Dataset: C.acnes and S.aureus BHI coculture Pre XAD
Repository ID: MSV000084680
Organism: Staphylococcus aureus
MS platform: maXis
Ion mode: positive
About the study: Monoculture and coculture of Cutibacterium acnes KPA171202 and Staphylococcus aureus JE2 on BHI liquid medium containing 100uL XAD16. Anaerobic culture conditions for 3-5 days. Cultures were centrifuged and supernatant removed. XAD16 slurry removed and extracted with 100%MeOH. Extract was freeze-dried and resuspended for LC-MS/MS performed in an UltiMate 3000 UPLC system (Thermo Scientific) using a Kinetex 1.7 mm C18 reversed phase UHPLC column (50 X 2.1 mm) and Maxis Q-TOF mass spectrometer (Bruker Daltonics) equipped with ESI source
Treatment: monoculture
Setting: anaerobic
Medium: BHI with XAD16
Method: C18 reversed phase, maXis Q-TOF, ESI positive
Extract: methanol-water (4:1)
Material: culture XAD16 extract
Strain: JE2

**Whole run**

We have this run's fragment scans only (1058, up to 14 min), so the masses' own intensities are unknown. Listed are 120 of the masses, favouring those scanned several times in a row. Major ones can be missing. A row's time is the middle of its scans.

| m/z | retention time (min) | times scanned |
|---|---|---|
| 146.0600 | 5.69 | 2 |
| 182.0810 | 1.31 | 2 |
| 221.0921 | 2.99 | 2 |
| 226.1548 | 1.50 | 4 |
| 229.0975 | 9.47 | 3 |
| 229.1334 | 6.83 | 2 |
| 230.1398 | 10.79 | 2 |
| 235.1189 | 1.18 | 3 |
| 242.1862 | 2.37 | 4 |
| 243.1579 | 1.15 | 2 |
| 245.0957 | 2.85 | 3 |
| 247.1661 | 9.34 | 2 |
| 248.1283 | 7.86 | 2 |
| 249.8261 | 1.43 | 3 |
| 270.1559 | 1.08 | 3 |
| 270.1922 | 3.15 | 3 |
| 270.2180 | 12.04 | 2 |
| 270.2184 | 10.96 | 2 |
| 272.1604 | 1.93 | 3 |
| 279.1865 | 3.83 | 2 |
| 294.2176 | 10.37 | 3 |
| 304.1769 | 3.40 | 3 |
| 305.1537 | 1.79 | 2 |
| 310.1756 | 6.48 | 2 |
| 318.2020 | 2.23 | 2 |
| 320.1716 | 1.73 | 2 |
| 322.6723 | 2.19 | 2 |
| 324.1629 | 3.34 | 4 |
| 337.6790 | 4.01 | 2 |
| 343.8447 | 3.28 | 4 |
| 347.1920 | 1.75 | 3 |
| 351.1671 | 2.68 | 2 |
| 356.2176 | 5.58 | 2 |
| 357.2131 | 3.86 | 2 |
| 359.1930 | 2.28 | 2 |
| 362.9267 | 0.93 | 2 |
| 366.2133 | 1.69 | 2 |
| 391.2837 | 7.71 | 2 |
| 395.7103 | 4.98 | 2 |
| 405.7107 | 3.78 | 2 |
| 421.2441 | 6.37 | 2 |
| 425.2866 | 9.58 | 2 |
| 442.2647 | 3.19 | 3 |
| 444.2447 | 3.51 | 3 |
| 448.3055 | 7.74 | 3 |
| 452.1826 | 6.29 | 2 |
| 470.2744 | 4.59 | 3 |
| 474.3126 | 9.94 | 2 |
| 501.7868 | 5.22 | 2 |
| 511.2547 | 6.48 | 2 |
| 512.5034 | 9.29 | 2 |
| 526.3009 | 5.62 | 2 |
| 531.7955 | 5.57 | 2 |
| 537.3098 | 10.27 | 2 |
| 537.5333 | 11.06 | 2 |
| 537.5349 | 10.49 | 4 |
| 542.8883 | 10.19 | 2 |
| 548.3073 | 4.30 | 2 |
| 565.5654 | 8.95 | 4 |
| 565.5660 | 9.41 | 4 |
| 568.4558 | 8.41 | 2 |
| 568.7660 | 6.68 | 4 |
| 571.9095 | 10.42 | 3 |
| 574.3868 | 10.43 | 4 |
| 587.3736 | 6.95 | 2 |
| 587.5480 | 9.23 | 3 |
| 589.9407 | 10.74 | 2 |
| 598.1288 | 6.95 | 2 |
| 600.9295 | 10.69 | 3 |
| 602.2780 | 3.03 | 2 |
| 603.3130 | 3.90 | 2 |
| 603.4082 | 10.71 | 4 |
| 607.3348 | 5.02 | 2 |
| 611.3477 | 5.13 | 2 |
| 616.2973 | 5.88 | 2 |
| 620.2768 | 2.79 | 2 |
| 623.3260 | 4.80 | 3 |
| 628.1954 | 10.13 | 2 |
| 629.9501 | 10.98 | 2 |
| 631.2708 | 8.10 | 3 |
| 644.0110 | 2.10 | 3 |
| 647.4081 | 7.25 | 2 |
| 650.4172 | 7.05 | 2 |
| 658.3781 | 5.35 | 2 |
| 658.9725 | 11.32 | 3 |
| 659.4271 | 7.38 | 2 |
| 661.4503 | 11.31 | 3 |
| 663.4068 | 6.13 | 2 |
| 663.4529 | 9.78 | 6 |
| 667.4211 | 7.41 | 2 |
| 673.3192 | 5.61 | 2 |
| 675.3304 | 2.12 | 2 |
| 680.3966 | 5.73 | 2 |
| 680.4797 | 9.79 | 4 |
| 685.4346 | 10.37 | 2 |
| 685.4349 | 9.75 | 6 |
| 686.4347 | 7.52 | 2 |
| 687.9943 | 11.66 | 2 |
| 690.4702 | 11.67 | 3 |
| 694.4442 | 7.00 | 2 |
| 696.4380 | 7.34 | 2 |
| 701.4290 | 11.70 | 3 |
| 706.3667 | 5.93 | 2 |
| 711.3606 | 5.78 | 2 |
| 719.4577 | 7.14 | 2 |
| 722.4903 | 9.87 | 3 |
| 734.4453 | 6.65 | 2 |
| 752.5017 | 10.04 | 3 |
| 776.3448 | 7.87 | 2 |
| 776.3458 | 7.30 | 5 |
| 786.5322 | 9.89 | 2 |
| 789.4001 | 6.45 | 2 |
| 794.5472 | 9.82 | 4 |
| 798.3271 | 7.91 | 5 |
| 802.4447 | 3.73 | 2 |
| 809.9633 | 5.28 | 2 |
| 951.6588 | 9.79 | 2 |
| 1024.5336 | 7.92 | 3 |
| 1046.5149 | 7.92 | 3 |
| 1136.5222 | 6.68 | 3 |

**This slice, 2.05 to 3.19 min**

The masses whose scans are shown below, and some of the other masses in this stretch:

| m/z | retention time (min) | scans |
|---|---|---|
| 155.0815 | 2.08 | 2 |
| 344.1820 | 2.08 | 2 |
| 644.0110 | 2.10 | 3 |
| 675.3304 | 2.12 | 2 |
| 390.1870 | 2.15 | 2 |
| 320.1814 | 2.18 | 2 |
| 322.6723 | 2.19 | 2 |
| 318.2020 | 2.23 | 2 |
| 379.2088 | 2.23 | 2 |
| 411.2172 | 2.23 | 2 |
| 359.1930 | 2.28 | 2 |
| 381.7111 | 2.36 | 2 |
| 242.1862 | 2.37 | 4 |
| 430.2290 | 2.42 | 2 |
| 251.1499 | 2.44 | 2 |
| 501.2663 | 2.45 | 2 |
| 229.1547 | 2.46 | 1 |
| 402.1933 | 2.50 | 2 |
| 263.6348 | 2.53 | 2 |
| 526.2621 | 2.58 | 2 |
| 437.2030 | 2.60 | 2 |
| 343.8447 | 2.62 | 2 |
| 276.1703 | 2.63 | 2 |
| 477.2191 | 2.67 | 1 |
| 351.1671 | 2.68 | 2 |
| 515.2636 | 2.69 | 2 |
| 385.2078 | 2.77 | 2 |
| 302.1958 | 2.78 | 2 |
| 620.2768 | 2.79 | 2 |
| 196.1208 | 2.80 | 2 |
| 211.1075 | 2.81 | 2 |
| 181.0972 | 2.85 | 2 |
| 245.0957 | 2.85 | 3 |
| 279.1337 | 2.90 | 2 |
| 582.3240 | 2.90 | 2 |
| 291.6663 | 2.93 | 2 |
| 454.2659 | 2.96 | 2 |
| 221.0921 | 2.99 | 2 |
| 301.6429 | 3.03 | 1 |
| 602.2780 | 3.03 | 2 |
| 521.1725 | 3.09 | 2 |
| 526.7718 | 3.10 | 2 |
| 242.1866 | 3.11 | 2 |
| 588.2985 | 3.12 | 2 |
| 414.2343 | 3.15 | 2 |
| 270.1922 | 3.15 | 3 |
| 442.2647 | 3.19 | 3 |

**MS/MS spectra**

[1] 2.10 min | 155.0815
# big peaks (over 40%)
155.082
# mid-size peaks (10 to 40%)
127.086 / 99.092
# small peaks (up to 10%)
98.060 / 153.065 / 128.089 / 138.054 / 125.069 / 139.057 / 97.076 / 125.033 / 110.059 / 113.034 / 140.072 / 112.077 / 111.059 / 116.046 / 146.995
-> Fragment formulas: 127.086 C6H11N2O+, 99.092 C5H11N2+, 98.060 C5H8NO+. The ion is C7H11N2O2+. Estimated probability 1.00.

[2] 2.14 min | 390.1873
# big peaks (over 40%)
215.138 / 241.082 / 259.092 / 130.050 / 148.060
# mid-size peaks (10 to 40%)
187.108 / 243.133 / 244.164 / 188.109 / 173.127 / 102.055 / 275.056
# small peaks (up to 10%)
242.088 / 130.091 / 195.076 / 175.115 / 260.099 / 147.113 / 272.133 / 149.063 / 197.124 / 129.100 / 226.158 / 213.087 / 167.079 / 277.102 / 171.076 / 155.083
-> Likely formula C16H27N3O8 ([M+H]+, ion C16H28N3O8+). Estimated probability 0.97.
Candidates for C16H27N3O8 [M+H]+, with the chance of each:
  Ile-Glu-Glu, CCC(C)C(N)C(=O)NC(CCC(=O)O)C(=O)NC(CCC(=O)O)C(=O)O: 0.08
  Leu-Glu-Glu, CC(C)CC(N)C(=O)NC(CCC(=O)O)C(=O)NC(CCC(=O)O)C(=O)O: 0.08
  none of these: 0.84

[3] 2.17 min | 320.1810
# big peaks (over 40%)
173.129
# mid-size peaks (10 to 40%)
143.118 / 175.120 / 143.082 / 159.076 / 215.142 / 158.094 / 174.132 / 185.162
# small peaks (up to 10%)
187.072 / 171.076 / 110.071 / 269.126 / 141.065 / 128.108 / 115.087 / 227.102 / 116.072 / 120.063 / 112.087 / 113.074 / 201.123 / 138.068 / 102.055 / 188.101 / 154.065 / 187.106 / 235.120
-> Peaks explained: 187.072 C7H11N2O4+, 173.129 C8H17N2O2+, 159.076 C6H11N2O3+, 143.118 C7H15N2O+. Likely formula C13H25N3O6 ([M+H]+, ion C13H26N3O6+). Estimated probability 0.91.

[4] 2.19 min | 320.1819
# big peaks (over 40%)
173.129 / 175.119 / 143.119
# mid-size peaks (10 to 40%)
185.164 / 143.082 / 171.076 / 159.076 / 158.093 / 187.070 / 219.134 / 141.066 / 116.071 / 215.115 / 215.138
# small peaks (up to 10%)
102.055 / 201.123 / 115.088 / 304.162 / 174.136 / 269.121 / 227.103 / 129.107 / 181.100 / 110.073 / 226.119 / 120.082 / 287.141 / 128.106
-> Fragments: 173.129 C8H17N2O2+, 143.119 C7H15N2O+. Likely formula C13H25N3O6 ([M+H]+, ion C13H26N3O6+). Estimated probability 0.92.

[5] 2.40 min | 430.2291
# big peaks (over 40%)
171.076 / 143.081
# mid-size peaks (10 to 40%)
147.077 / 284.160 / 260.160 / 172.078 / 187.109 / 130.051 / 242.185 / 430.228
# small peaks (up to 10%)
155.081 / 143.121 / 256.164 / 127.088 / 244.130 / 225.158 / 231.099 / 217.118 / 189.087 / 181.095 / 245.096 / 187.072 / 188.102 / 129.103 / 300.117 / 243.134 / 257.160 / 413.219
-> Likely formula C18H31N5O7 ([M+H]+, ion C18H32N5O7+). Estimated probability 0.95.

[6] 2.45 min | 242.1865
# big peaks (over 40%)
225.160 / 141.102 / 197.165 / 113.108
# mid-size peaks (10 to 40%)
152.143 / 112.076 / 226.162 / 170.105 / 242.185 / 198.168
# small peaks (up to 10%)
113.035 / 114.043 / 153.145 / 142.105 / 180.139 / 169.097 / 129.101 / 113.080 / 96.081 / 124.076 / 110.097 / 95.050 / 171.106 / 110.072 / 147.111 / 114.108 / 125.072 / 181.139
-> Likely formula C12H23N3O2 ([M+H]+, ion C12H24N3O2+). Estimated probability 0.85.
Candidates for C12H23N3O2 [M+H]+, with the chance of each:
  3-(4-aminobutyl)-6-(2-methylpropyl)piperazine-2,5-dione, CC(C)CC1NC(=O)C(CCCCN)NC1=O: 0.25
  3-(4-aminobutyl)-6-[(2S)-butan-2-yl]piperazine-2,5-dione, CCC(C)C1NC(=O)C(CCCCN)NC1=O (in silico): 0.06
  none of these: 0.69

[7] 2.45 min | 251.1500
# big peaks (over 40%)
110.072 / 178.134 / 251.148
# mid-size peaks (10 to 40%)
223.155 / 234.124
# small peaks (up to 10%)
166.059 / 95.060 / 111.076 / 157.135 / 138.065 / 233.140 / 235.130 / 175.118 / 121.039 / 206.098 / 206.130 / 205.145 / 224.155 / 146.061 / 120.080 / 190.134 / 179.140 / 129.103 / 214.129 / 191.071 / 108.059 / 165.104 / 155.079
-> Fragments: 223.155 C11H19N4O+, 178.134 C10H16N3+, 110.072 C5H8N3+. The ion is C12H19N4O2+. Estimated probability 1.00.

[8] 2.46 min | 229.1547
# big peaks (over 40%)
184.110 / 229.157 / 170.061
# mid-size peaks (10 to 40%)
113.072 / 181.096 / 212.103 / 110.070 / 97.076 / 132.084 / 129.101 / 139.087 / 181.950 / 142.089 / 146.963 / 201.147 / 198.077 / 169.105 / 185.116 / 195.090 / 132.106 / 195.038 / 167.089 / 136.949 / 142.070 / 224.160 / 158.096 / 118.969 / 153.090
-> Small ions: 139.087 C7H11N2O+, 113.072 C5H9N2O+, 97.076 C5H9N2+.

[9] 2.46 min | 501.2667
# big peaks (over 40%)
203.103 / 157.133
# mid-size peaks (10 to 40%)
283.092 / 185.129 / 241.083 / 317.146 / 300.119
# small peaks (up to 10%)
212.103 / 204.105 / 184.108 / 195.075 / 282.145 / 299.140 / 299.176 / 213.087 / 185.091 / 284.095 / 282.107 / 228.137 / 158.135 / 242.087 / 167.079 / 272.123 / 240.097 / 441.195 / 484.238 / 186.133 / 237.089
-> Likely formula C21H36N6O8 ([M+H]+, ion C21H37N6O8+). Estimated probability 0.99. Class: Polypeptides.
Candidates for C21H36N6O8 [M+H]+, with the chance of each:
  CC(C)CC(NC(=O)C(C)N)C(=O)NC(CC(N)=O)C(=O)N1CCCC1C(=O)NC(CO)C(=O)O (in silico): 0.07
  CCC(C)C(NC(=O)C(C)N)C(=O)NC(CC(N)=O)C(=O)N1CCCC1C(=O)NC(CO)C(=O)O (in silico): 0.04
  none of these: 0.89

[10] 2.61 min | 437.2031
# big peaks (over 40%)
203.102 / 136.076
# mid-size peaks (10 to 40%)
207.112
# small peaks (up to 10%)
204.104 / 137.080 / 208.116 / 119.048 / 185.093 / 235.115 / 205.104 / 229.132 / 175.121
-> Likely formula C20H28N4O7 ([M+H]+, ion C20H29N4O7+). Estimated probability 0.95.
Candidates for C20H28N4O7 [M+H]+, with the chance of each:
  CC(N)C(=O)NC(Cc1ccc(O)cc1)C(=O)N1CCCC1C(=O)NC(CO)C(=O)O (in silico): 0.21
  none of these: 0.79

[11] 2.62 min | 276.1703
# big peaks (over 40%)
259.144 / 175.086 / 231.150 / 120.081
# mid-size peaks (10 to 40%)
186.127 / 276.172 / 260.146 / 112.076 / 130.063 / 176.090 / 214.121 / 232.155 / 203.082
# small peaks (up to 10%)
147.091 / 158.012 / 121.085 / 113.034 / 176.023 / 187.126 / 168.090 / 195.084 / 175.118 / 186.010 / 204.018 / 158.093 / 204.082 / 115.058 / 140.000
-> Assigned ions: 259.144 C15H19N2O2+, 231.150 C14H19N2O+, 175.086 C10H11N2O+, 120.081 C8H10N+. The ion is C15H22N3O2+. Estimated probability 1.00. Class: Carboxylic acids and derivatives.
Candidates for C15H21N3O2 [M+H]+, with the chance of each:
  3-(4-aminobutyl)-6-benzylpiperazine-2,5-dione, NCCCCC1NC(=O)C(Cc2ccccc2)NC1=O: 0.18
  CC(C)(N)CC1NC(=O)C(Cc2ccccc2)NC1=O (in silico): 0.03
  none of these: 0.79

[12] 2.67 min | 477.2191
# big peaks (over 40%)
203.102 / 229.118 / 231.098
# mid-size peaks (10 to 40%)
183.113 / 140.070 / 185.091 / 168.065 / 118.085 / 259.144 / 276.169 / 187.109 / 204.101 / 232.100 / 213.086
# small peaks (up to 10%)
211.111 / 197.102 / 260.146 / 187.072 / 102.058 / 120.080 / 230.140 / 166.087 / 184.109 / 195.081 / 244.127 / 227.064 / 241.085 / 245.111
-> Fragments: 231.098 C9H15N2O5+, 229.118 C10H17N2O4+, 203.102 C8H15N2O4+, 185.091 C8H13N2O3+, 183.113 C9H15N2O2+, 140.070 C7H10NO2+. Likely formula C19H32N4O10 ([M+H]+, ion C19H33N4O10+). Estimated probability 0.95.
Candidates for C19H32N4O10 [M+H]+, with the chance of each:
  CC(C)C(NC(=O)C(CCC(=O)O)NC(=O)C(CCC(=O)O)NC(=O)C(N)C(C)O)C(=O)O (in silico): 0.14
  none of these: 0.86

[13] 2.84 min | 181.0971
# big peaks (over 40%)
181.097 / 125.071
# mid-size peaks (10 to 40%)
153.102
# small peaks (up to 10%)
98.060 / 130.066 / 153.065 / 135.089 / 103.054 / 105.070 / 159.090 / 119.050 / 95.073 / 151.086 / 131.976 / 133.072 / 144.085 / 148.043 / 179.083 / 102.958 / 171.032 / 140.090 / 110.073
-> Assigned ions: 153.102 C8H13N2O+, 125.071 C6H9N2O+, 98.060 C5H8NO+. The ion is C9H13N2O2+. Estimated probability 0.97.

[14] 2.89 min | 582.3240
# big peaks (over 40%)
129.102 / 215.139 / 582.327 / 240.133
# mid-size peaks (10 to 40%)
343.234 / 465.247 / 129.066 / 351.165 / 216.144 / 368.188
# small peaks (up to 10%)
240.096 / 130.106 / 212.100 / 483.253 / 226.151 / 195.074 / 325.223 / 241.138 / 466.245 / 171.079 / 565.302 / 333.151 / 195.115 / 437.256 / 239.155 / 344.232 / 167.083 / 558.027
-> Likely formula C26H43N7O8 ([M+H]+, ion C26H44N7O8+). Estimated probability 0.95.

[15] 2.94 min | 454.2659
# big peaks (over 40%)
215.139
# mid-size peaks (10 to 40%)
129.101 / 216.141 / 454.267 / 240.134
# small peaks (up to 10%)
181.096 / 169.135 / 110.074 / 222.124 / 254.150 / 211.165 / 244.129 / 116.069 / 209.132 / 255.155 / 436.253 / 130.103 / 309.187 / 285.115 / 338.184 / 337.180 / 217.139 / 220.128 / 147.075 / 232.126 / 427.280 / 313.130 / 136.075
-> Fragment formulas: 240.134 C11H18N3O3+, 215.139 C10H19N2O3+, 129.101 C6H13N2O+. Likely formula C21H35N5O6 ([M+H]+, ion C21H36N5O6+). Estimated probability 0.94. Class: Polypeptides.
Candidates for C21H35N5O6 [M+H]+, with the chance of each:
  CC(C)C(NC(=O)C1CCCN1C(=O)C(CCCCN)NC(=O)C1CCC(=O)N1)C(=O)O (in silico): 0.22
  none of these: 0.78

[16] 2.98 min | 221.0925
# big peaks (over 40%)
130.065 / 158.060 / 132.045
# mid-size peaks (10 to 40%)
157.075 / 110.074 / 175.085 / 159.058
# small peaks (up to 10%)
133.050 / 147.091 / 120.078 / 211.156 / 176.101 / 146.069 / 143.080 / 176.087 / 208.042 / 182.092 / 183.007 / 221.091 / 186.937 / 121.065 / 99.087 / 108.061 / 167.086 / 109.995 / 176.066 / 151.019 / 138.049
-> Likely formula C11H12N2O3 ([M+H]+, ion C11H13N2O3+). Estimated probability 0.97.
Candidates for C11H12N2O3 [M+H]+, with the chance of each:
  Oxindolylalanine, NC(CC1C(=O)Nc2ccccc21)C(=O)O: 0.48
  2-amino-3-(3-hydroxyindol-3-yl)propanoic acid, NC(CC1(O)C=Nc2ccccc21)C(=O)O: 0.03
  NC1CC2(O)C(O)c3ccccc3N2C1=O (in silico): 0.03
  none of these: 0.46

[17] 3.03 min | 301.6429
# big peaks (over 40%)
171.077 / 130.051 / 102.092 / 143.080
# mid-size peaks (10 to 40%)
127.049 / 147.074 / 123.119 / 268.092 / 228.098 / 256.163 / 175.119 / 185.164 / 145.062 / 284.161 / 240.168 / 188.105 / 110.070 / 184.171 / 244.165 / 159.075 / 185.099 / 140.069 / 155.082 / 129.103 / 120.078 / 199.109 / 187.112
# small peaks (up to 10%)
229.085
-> No annotation.

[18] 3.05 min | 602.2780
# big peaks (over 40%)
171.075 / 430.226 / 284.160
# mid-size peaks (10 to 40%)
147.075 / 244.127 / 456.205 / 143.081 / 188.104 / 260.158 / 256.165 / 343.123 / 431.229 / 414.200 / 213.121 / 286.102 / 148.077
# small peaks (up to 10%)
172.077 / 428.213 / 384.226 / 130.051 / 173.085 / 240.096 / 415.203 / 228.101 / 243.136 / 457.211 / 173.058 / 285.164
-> Likely formula C24H39N7O11 ([M+H]+, ion C24H40N7O11+). Estimated probability 0.95.

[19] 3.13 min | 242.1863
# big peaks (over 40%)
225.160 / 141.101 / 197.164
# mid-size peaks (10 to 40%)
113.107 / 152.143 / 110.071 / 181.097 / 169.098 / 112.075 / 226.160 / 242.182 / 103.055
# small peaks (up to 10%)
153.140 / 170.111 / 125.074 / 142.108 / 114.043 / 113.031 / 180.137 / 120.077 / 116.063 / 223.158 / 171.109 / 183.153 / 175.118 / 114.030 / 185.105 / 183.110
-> Likely formula C12H23N3O2 ([M+H]+, ion C12H24N3O2+). Estimated probability 0.82.
Candidates for C12H23N3O2 [M+H]+, with the chance of each:
  3-(4-aminobutyl)-6-(2-methylpropyl)piperazine-2,5-dione, CC(C)CC1NC(=O)C(CCCCN)NC1=O: 0.25
  3-(4-aminobutyl)-6-[(2S)-butan-2-yl]piperazine-2,5-dione, CCC(C)C1NC(=O)C(CCCCN)NC1=O (in silico): 0.06
  none of these: 0.69

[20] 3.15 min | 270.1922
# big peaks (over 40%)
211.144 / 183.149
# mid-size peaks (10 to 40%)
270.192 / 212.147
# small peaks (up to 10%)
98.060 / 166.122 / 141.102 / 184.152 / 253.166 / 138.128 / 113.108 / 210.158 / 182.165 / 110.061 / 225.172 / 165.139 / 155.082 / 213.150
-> [M+H]+ of C12H23N5O2; a weak lead is cyclo(L-Leu-Arg), CC(C)CC1NC(=O)C(CCCNC(=N)N)NC1=O or something close to it. Estimated probability 0.51.
Candidates for C12H23N5O2 [M+H]+, with the chance of each:
  cyclo(L-Leu-Arg), CC(C)CC1NC(=O)C(CCCNC(=N)N)NC1=O: 0.36
  CCC(C)C1NC(=O)C(CCCNC(=N)N)NC1=O (in silico): 0.08
  none of these: 0.56

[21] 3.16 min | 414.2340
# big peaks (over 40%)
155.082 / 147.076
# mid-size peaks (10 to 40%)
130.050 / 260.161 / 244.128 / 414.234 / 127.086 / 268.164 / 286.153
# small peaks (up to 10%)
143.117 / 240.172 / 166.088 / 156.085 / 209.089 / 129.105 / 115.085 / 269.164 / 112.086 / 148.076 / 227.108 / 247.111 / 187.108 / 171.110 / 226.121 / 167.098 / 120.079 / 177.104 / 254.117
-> [M+H]+ of C18H31N5O6; a weak lead is CC(C)CC(NC(=O)CNC(=O)C1CCCN1)C(=O)NC(CCC(N)=O)C(=O)O or something close to it. Estimated probability 0.50. Class: Polypeptides.
Candidates for C18H31N5O6 [M+H]+, with the chance of each:
  CC(C)CC(NC(=O)CNC(=O)C1CCCN1)C(=O)NC(CCC(N)=O)C(=O)O: 0.19
  CCC(C)C(NC(=O)CNC(=O)C1CCCN1)C(=O)NC(CCC(N)=O)C(=O)O (in silico): 0.05
  none of these: 0.76

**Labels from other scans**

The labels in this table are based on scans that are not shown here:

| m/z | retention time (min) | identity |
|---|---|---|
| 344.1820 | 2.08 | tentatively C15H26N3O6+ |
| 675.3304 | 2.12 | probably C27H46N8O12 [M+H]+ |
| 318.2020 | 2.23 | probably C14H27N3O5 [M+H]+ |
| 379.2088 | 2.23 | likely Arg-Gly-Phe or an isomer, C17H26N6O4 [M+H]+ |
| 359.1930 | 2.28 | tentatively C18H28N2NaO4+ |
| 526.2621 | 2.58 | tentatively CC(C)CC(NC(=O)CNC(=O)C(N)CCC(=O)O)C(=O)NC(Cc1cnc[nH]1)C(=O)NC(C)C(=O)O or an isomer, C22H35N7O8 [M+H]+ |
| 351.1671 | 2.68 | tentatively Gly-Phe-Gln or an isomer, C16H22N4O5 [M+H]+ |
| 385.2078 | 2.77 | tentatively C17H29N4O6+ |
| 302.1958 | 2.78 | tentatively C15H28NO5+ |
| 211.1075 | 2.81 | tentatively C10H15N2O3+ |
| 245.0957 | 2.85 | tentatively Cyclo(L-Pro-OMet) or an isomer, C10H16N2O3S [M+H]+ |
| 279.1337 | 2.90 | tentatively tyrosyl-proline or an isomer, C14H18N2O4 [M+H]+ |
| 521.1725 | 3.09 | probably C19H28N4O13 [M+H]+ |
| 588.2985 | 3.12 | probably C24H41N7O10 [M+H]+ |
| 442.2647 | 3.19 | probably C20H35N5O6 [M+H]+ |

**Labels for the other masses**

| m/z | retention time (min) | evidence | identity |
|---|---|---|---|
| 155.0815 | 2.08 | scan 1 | C7H11N2O2+ |
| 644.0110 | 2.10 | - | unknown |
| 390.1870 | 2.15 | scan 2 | probably C16H27N3O8 [M+H]+ |
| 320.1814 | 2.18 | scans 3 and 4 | probably C13H25N3O6 [M+H]+ |
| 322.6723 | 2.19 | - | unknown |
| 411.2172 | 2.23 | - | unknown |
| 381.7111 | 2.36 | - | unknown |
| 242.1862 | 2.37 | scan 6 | probably C12H23N3O2 [M+H]+ |
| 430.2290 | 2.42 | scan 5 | probably C18H31N5O7 [M+H]+ |
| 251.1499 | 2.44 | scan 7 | C12H19N4O2+ |
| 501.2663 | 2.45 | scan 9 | probably C21H36N6O8 [M+H]+ |
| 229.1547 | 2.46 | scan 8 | unknown |
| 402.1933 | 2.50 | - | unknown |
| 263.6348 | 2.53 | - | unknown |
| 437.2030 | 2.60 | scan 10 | probably C20H28N4O7 [M+H]+ |
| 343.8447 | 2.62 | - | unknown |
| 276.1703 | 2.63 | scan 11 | C15H22N3O2+ |
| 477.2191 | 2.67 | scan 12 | probably C19H32N4O10 [M+H]+ |
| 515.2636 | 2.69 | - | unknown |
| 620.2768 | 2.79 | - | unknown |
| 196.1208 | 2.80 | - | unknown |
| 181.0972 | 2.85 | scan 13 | C9H13N2O2+ |
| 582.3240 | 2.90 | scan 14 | probably C26H43N7O8 [M+H]+ |
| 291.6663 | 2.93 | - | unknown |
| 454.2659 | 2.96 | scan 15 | probably C21H35N5O6 [M+H]+ |
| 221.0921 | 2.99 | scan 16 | probably C11H12N2O3 [M+H]+ |
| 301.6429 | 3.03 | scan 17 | unknown |
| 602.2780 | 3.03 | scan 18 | probably C24H39N7O11 [M+H]+ |
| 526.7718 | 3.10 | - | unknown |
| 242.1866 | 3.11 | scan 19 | probably C12H23N3O2 [M+H]+ |
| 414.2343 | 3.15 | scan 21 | tentatively CC(C)CC(NC(=O)CNC(=O)C1CCCN1)C(=O)NC(CCC(N)=O)C(=O)O or an isomer, C18H31N5O6 [M+H]+ |
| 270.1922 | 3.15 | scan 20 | tentatively cyclo(L-Leu-Arg) or an isomer, C12H23N5O2 [M+H]+ |